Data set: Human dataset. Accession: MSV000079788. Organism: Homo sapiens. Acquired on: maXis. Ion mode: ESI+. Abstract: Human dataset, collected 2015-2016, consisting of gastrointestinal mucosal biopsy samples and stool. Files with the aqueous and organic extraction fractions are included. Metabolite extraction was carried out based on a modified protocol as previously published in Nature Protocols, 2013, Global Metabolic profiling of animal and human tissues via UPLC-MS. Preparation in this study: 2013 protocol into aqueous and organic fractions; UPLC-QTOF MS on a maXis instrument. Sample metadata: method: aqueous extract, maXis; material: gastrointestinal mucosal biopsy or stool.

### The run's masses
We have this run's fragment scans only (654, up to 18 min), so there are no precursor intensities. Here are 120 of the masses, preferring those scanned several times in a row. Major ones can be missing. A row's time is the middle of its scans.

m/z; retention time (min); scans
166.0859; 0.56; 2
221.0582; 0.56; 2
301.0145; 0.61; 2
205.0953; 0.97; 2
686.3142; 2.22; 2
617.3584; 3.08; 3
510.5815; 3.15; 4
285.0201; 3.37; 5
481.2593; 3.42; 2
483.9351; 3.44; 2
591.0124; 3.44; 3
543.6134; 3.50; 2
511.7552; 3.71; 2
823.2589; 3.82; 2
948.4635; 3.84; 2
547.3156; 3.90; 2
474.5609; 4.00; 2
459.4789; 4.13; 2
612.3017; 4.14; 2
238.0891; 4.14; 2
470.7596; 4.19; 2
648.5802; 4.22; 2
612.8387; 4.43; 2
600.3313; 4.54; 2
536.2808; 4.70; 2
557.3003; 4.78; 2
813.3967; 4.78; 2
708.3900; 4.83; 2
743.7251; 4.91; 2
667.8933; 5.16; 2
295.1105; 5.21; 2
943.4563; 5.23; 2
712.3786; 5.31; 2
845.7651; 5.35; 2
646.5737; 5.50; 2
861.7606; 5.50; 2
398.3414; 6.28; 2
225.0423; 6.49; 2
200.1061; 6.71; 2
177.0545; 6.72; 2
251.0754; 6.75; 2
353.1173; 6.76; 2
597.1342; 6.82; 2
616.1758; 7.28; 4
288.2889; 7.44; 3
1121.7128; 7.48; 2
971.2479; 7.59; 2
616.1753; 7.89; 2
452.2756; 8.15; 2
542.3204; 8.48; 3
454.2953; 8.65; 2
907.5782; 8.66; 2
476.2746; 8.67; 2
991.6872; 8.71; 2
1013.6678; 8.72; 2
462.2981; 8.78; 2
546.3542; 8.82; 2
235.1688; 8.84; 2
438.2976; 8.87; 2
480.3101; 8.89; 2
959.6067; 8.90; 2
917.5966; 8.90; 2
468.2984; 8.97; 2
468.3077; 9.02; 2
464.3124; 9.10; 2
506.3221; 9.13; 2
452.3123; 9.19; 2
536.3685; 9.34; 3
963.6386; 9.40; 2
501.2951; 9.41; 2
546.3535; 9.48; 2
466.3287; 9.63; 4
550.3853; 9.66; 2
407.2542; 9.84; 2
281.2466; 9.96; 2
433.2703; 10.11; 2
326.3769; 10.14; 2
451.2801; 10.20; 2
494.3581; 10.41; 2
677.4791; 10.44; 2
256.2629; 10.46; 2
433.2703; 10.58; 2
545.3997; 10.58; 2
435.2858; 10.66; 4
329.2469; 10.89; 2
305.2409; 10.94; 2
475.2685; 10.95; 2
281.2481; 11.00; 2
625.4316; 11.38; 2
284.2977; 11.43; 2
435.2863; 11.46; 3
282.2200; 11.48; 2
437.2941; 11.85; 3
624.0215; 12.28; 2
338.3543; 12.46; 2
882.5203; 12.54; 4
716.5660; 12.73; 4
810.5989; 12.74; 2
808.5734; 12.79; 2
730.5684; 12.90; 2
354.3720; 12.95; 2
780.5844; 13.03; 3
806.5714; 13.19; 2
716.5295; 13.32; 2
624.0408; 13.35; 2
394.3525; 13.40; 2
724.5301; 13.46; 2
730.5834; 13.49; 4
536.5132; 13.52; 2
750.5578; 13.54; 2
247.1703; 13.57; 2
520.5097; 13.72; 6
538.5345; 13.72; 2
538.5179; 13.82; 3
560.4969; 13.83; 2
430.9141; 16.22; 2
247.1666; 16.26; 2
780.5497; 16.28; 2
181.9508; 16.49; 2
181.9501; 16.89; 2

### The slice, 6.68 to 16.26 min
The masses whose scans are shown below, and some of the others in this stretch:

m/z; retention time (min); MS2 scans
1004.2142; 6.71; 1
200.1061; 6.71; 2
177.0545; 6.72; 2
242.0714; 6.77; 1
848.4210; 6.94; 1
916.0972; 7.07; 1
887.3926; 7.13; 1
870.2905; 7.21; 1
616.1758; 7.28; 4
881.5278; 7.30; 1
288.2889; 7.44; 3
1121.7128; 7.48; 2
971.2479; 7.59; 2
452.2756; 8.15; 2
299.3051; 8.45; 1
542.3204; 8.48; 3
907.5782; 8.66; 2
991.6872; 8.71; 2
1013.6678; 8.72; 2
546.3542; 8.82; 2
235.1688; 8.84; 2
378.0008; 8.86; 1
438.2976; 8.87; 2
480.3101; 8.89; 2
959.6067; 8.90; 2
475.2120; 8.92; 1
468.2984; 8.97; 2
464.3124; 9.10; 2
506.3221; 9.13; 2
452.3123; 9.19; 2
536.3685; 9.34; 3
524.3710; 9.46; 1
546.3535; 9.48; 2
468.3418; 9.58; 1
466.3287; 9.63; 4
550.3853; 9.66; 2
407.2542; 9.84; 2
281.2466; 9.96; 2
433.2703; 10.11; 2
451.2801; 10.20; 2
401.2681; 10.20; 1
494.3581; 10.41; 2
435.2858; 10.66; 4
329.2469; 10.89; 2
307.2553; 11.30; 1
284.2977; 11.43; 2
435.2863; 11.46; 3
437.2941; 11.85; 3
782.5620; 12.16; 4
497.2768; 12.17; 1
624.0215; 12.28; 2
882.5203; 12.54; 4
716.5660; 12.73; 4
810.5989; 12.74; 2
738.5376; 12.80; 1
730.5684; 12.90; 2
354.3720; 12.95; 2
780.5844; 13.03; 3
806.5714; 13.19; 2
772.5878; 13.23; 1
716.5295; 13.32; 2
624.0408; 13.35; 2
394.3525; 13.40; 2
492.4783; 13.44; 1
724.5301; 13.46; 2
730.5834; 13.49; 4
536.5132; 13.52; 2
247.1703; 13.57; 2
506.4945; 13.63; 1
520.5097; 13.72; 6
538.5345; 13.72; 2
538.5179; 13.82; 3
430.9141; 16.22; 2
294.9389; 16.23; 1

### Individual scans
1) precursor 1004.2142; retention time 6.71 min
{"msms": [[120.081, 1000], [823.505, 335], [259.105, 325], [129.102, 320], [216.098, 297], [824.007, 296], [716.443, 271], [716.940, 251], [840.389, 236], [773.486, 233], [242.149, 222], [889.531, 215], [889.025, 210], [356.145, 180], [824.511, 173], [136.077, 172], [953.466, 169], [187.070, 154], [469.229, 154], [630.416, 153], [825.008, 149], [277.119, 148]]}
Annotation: Low-mass fragments fit 120.081 C8H10N+. Formula: undetermined. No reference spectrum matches.

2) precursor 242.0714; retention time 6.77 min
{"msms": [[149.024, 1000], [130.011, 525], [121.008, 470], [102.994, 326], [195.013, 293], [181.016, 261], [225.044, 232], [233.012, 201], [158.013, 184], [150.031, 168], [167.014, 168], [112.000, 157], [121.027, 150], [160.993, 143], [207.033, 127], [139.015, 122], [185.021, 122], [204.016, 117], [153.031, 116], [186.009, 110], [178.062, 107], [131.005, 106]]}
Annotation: Mass differences fit NH3 to 225.044, C4H8 to 186.009. Formula: undetermined. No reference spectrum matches.

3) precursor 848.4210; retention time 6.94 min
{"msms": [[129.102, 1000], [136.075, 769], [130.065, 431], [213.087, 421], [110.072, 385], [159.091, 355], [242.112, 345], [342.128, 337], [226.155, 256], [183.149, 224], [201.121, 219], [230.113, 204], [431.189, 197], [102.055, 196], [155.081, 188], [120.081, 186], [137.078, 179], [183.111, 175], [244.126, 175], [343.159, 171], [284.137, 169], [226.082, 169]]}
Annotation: Low-mass fragments fit 130.065 C9H8N+, 120.081 C8H10N+, 102.055 C4H8NO2+. Formula: undetermined. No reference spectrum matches.

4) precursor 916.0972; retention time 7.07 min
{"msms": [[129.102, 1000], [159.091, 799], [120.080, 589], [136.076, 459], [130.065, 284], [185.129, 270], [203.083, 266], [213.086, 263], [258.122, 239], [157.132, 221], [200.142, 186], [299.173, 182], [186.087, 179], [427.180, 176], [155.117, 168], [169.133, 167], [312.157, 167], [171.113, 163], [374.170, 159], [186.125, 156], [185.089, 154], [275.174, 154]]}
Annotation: Low-mass fragments fit 130.065 C9H8N+, 120.080 C8H10N+. Formula: undetermined. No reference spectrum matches.

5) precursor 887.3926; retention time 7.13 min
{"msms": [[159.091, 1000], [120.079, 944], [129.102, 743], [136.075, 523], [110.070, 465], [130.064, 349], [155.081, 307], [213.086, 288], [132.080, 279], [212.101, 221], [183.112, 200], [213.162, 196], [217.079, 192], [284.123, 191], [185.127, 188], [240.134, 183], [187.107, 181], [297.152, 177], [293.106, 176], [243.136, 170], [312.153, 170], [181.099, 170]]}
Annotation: Formula: undetermined. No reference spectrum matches.

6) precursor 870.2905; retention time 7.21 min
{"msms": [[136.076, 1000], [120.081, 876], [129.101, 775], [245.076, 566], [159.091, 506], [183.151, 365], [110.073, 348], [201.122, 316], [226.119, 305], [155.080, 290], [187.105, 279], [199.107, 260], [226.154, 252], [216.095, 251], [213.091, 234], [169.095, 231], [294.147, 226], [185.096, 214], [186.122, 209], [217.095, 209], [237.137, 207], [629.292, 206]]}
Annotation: Low-mass fragments fit 120.081 C8H10N+. Formula: undetermined. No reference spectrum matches.

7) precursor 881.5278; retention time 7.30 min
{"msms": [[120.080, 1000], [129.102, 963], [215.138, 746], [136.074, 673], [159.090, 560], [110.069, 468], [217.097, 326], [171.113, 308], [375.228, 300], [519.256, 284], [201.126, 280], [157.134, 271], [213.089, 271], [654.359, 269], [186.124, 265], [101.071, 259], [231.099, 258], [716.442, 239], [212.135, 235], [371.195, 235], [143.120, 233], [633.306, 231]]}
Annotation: Low-mass fragments fit 120.080 C8H10N+, 101.071 C4H9N2O+. Formula: undetermined. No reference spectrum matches.

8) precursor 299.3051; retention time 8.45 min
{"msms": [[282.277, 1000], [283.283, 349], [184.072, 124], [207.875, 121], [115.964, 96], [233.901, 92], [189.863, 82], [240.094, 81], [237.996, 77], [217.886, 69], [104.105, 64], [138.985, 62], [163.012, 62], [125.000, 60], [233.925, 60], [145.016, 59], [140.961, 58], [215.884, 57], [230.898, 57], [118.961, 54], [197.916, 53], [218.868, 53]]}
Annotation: Best ion formula, uncertain: C18H39N2O+.
Annotated peaks: 282.277 C18H36NO+ (loss of NH3)

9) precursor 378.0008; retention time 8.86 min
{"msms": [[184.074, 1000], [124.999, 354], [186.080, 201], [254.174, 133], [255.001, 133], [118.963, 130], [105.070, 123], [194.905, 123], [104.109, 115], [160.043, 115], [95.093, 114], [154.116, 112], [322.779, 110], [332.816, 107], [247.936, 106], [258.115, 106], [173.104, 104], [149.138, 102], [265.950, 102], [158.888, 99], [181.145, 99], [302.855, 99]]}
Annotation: Low-mass fragments fit 105.070 C8H9+. Formula: undetermined. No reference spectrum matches.

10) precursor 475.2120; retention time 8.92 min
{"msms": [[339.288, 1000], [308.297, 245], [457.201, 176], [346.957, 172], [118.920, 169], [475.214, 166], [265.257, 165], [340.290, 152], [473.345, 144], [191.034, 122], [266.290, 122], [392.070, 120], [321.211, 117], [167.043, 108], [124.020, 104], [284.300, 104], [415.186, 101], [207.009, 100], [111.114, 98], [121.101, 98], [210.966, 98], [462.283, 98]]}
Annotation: Mass differences fit H2O to 457.201. Low-mass fragments fit 121.101 C9H13+. Formula: undetermined. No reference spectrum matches.

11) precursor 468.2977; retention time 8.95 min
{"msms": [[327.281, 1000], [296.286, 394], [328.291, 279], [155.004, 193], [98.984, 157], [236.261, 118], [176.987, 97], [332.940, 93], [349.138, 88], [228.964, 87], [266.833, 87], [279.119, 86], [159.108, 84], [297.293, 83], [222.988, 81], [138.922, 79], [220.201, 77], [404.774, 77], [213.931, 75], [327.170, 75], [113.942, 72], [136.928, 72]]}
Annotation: Mass differences fit C2H8NO4P to 327.281. Formula: undetermined. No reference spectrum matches.

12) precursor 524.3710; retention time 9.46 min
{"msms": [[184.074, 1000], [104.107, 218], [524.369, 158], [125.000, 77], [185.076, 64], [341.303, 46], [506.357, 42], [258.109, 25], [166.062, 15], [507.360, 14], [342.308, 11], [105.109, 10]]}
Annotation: [M+H]+ of LPC 18:0, C26H54NO7P (rule-based lipid annotation).
Annotated peaks: 104.107 C5H14NO+ | 125.000 C2H6O4P+ | 184.074 C5H15NO4P+ | 341.303 C21H41O3+ | 506.357 C26H53NO6P+ (loss of H2O) | 524.369 precursor

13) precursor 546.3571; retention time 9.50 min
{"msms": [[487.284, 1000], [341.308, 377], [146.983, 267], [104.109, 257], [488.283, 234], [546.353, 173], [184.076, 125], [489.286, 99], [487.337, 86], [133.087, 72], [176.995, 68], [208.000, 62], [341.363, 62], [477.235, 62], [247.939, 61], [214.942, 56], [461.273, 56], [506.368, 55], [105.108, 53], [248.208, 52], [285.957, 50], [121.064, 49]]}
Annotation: Appears at about the same time as scan 12, and together they fit one molecule, C26H54NO7P, as [M+H]+ there and [M+Na]+ here. A weak lead: LPC 18:0, C26H54NO7P, [M+Na]+.

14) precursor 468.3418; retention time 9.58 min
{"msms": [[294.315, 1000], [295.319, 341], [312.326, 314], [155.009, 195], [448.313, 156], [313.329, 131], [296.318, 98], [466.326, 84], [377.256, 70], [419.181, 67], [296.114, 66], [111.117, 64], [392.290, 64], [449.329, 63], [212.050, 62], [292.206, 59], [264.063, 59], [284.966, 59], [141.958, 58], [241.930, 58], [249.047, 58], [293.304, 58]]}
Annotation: Probably LPE O-18:0, C23H50NO6P, as [M+H]+.
Annotated peaks: 111.117 C8H15+ | 155.009 C3H8O5P+ | 294.315 C20H40N+ | 312.326 C20H42NO+ | 392.290 C20H43NO4P+ (loss of C3H8O2)

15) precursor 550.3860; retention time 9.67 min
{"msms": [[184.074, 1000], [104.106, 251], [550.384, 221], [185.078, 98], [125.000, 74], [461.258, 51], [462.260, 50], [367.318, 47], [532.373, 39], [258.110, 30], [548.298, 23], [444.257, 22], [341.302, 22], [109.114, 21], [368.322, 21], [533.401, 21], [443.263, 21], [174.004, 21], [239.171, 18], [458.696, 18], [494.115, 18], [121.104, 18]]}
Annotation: LPC 20:1, C28H56NO7P, [M+H]+; lysophosphatidylcholine by its class-specific fragments.
Annotated peaks: 104.106 C5H14NO+ | 125.000 C2H6O4P+ | 184.074 C5H15NO4P+ | 367.318 C23H43O3+ | 550.384 precursor

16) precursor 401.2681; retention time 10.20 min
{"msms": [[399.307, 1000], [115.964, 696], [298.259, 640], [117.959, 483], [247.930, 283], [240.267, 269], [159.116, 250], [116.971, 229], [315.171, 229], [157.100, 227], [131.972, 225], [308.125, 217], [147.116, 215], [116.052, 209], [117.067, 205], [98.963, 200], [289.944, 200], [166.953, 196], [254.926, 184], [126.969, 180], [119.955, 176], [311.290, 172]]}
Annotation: Best ion formula, uncertain: C23H38NaO4+. Another ion of the same compound would help confirm this. Some main peaks are unassigned, so the spectrum may be mixed.

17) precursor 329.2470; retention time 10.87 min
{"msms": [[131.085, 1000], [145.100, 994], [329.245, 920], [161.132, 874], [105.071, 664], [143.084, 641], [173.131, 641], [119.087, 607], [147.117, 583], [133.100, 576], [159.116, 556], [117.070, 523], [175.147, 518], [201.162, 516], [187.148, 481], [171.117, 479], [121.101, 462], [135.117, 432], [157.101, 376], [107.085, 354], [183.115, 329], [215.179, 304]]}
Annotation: Ion formula C22H33O2+; adduct and structure open.
Annotated peaks: 105.071 C8H9+ | 107.085 C8H11+ | 117.070 C9H9+ | 119.087 C9H11+ | 121.101 C9H13+ | 131.085 C10H11+ | 133.100 C10H13+ | 135.117 C10H15+ | 145.100 C11H13+ | 147.117 C11H15+ | 157.101 C12H13+ | 159.116 C12H15+ | 161.132 C12H17+ | 171.117 C13H15+ | 173.131 C13H17+ | 175.147 C13H19+ | 183.115 C14H15+ | 187.148 C14H19+ | 201.162 C15H21+ | 215.179 C16H23+ | 329.245 precursor

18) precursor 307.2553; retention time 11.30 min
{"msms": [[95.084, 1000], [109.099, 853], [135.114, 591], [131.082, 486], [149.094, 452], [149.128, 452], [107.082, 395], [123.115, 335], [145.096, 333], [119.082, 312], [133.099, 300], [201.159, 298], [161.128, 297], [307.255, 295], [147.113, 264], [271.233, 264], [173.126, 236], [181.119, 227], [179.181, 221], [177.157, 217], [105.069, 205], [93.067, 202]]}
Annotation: Mass differences fit 2 H2O to 271.233. Formula: undetermined. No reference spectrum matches.

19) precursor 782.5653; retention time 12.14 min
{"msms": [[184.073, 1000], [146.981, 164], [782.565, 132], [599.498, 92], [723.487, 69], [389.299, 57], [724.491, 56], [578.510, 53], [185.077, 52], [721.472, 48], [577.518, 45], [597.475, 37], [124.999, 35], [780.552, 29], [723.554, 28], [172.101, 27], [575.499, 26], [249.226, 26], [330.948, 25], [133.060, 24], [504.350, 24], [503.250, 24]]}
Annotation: Ion formula C42H82NNaO8P+; adduct and structure open.
Annotated peaks: 146.981 C2H5NaO4P+ | 723.487 C39H73NaO8P+ (loss of C3H9N) | 724.491 C38H72NNaO8P+ (loss of C4H10) | 782.565 precursor

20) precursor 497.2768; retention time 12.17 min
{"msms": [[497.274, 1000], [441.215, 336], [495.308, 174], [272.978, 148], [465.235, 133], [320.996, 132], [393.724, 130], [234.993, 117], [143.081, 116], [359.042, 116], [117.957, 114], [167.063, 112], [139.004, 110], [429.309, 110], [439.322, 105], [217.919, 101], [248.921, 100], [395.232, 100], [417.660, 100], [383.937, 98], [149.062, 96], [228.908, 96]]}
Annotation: Best ion formula, uncertain: C28H43NaO4P+. Another ion of the same compound would help confirm this.

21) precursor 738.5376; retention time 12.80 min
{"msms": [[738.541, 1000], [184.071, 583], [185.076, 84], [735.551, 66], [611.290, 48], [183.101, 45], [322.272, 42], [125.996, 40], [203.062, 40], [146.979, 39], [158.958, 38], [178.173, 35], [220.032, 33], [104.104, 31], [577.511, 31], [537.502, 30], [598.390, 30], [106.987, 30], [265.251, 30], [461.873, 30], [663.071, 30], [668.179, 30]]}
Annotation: Best ion formula, uncertain: C42H77NO7P+.

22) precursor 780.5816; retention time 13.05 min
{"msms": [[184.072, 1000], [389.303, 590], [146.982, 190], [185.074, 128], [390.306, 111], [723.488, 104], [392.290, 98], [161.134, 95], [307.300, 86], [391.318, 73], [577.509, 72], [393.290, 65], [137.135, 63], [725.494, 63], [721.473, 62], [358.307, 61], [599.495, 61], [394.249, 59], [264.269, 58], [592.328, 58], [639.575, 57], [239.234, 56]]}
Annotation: Ion formula C45H83NO7P+; adduct and structure open. This scan alone may not settle the call.
Annotated peaks: 184.072 C5H15NO4P+ | 264.269 C18H34N+ | 307.300 C21H39O+ | 389.303 C25H41O3+ | 391.318 C25H43O3+ | 392.290 C20H43NO4P+ | 639.575 C43H75O3+

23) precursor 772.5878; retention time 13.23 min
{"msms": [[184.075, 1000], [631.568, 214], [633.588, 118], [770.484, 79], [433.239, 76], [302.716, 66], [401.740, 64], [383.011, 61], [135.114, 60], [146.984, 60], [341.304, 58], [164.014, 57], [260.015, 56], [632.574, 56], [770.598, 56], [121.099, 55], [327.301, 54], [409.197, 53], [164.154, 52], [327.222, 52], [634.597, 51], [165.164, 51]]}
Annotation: Best ion formula, uncertain: C43H83NO8P+. Class: Glycerophospholipids.
Annotated peaks: 146.984 C4H4O4P+ | 165.164 C12H21+ | 184.075 C12H10NO+ | 341.304 C21H41O3+ | 631.568 C41H75O4+ | 632.574 C37H79NO4P+

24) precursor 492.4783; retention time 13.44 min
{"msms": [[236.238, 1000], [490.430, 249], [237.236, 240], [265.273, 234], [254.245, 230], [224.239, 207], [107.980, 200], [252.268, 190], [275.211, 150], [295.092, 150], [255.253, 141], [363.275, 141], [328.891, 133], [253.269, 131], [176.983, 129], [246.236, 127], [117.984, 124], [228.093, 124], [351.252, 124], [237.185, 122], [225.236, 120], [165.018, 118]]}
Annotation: Ranked ion formulas (unconfirmed): C32H62NO2+ 0.20. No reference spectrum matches.

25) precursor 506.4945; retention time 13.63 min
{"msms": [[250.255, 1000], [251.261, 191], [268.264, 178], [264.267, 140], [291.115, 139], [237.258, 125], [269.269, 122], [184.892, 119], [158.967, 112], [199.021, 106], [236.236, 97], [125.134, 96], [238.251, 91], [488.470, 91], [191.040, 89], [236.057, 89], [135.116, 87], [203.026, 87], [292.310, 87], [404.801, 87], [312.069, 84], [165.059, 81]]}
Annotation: Best ion formula, uncertain: C33H64NO2+.

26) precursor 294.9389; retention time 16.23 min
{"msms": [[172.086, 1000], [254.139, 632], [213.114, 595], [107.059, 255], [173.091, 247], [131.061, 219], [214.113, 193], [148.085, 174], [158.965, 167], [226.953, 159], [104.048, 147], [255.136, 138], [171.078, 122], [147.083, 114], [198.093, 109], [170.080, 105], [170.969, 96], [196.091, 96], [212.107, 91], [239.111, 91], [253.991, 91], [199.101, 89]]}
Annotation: Likely salt cluster ion. This scan alone may not settle the call.

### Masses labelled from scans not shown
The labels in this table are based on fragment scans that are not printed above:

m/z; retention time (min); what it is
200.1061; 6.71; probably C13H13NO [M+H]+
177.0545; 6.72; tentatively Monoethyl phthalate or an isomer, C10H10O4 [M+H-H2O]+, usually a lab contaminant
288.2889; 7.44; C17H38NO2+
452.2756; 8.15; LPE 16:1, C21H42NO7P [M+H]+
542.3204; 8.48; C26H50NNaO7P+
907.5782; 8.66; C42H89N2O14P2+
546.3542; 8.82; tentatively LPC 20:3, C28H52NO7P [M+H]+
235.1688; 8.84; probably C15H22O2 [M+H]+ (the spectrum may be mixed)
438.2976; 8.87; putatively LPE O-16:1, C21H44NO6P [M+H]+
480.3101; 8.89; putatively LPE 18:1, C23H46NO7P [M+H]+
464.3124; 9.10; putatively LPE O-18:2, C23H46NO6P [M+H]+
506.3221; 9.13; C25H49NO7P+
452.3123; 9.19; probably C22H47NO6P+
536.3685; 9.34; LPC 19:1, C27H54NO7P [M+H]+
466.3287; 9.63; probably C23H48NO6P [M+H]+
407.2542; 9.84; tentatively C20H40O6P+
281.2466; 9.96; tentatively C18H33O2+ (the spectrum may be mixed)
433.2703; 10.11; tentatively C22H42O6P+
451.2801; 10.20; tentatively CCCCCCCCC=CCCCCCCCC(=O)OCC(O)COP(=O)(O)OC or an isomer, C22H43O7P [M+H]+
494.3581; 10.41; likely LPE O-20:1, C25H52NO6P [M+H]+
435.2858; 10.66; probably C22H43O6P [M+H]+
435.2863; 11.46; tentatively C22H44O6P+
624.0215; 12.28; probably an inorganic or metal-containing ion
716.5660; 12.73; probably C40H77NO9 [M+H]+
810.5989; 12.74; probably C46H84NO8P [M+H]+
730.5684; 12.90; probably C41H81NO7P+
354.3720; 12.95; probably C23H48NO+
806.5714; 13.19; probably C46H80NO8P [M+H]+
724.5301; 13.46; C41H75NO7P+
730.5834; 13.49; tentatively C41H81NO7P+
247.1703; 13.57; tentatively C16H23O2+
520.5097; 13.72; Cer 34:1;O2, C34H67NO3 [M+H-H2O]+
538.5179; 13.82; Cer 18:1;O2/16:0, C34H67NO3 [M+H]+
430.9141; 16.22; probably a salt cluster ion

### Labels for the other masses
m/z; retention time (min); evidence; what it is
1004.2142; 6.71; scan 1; unlabelled
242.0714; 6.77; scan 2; unlabelled
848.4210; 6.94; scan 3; unlabelled
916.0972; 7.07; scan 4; unlabelled
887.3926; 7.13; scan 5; unlabelled
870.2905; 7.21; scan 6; unlabelled
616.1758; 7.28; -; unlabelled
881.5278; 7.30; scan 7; unlabelled
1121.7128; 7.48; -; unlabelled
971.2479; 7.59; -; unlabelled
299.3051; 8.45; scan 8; tentatively C18H39N2O+
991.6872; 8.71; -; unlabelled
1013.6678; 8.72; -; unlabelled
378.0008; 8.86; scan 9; unlabelled
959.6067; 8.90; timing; probably [2M+H]+ of the molecule that gives 480.3101 (putatively LPE 18:1)
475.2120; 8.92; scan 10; unlabelled
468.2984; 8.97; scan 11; unlabelled
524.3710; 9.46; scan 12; LPC 18:0, C26H54NO7P [M+H]+
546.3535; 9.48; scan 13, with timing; probably [M+Na]+ of the molecule that gives 524.3710 (LPC 18:0)
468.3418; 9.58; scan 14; likely LPE O-18:0, C23H50NO6P [M+H]+
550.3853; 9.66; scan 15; LPC 20:1, C28H56NO7P [M+H]+
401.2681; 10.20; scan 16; tentatively C23H38NaO4+ (the spectrum may be mixed)
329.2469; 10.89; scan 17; C22H33O2+
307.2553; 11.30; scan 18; unlabelled
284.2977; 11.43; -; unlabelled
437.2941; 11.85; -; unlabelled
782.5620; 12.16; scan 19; C42H82NNaO8P+
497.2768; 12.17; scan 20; tentatively C28H43NaO4P+
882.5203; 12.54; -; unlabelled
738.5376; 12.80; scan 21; tentatively C42H77NO7P+
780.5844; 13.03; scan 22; probably C45H83NO7P+
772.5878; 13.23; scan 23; tentatively C43H83NO8P+
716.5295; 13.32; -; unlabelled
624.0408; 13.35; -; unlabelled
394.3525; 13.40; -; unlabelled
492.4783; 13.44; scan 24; unlabelled
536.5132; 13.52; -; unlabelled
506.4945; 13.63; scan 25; tentatively C33H64NO2+
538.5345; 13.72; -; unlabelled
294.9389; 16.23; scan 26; probably a salt cluster ion

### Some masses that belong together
- At 8.89 min, 2 masses probably come from one molecule, putatively LPE 18:1 (C23H46NO7P): 480.3101 [M+H]+ and 959.6067 [2M+H]+.
- At 9.46 min, 2 masses probably come from one molecule, LPC 18:0 (C26H54NO7P): 524.3710 [M+H]+ and 546.3535 [M+Na]+.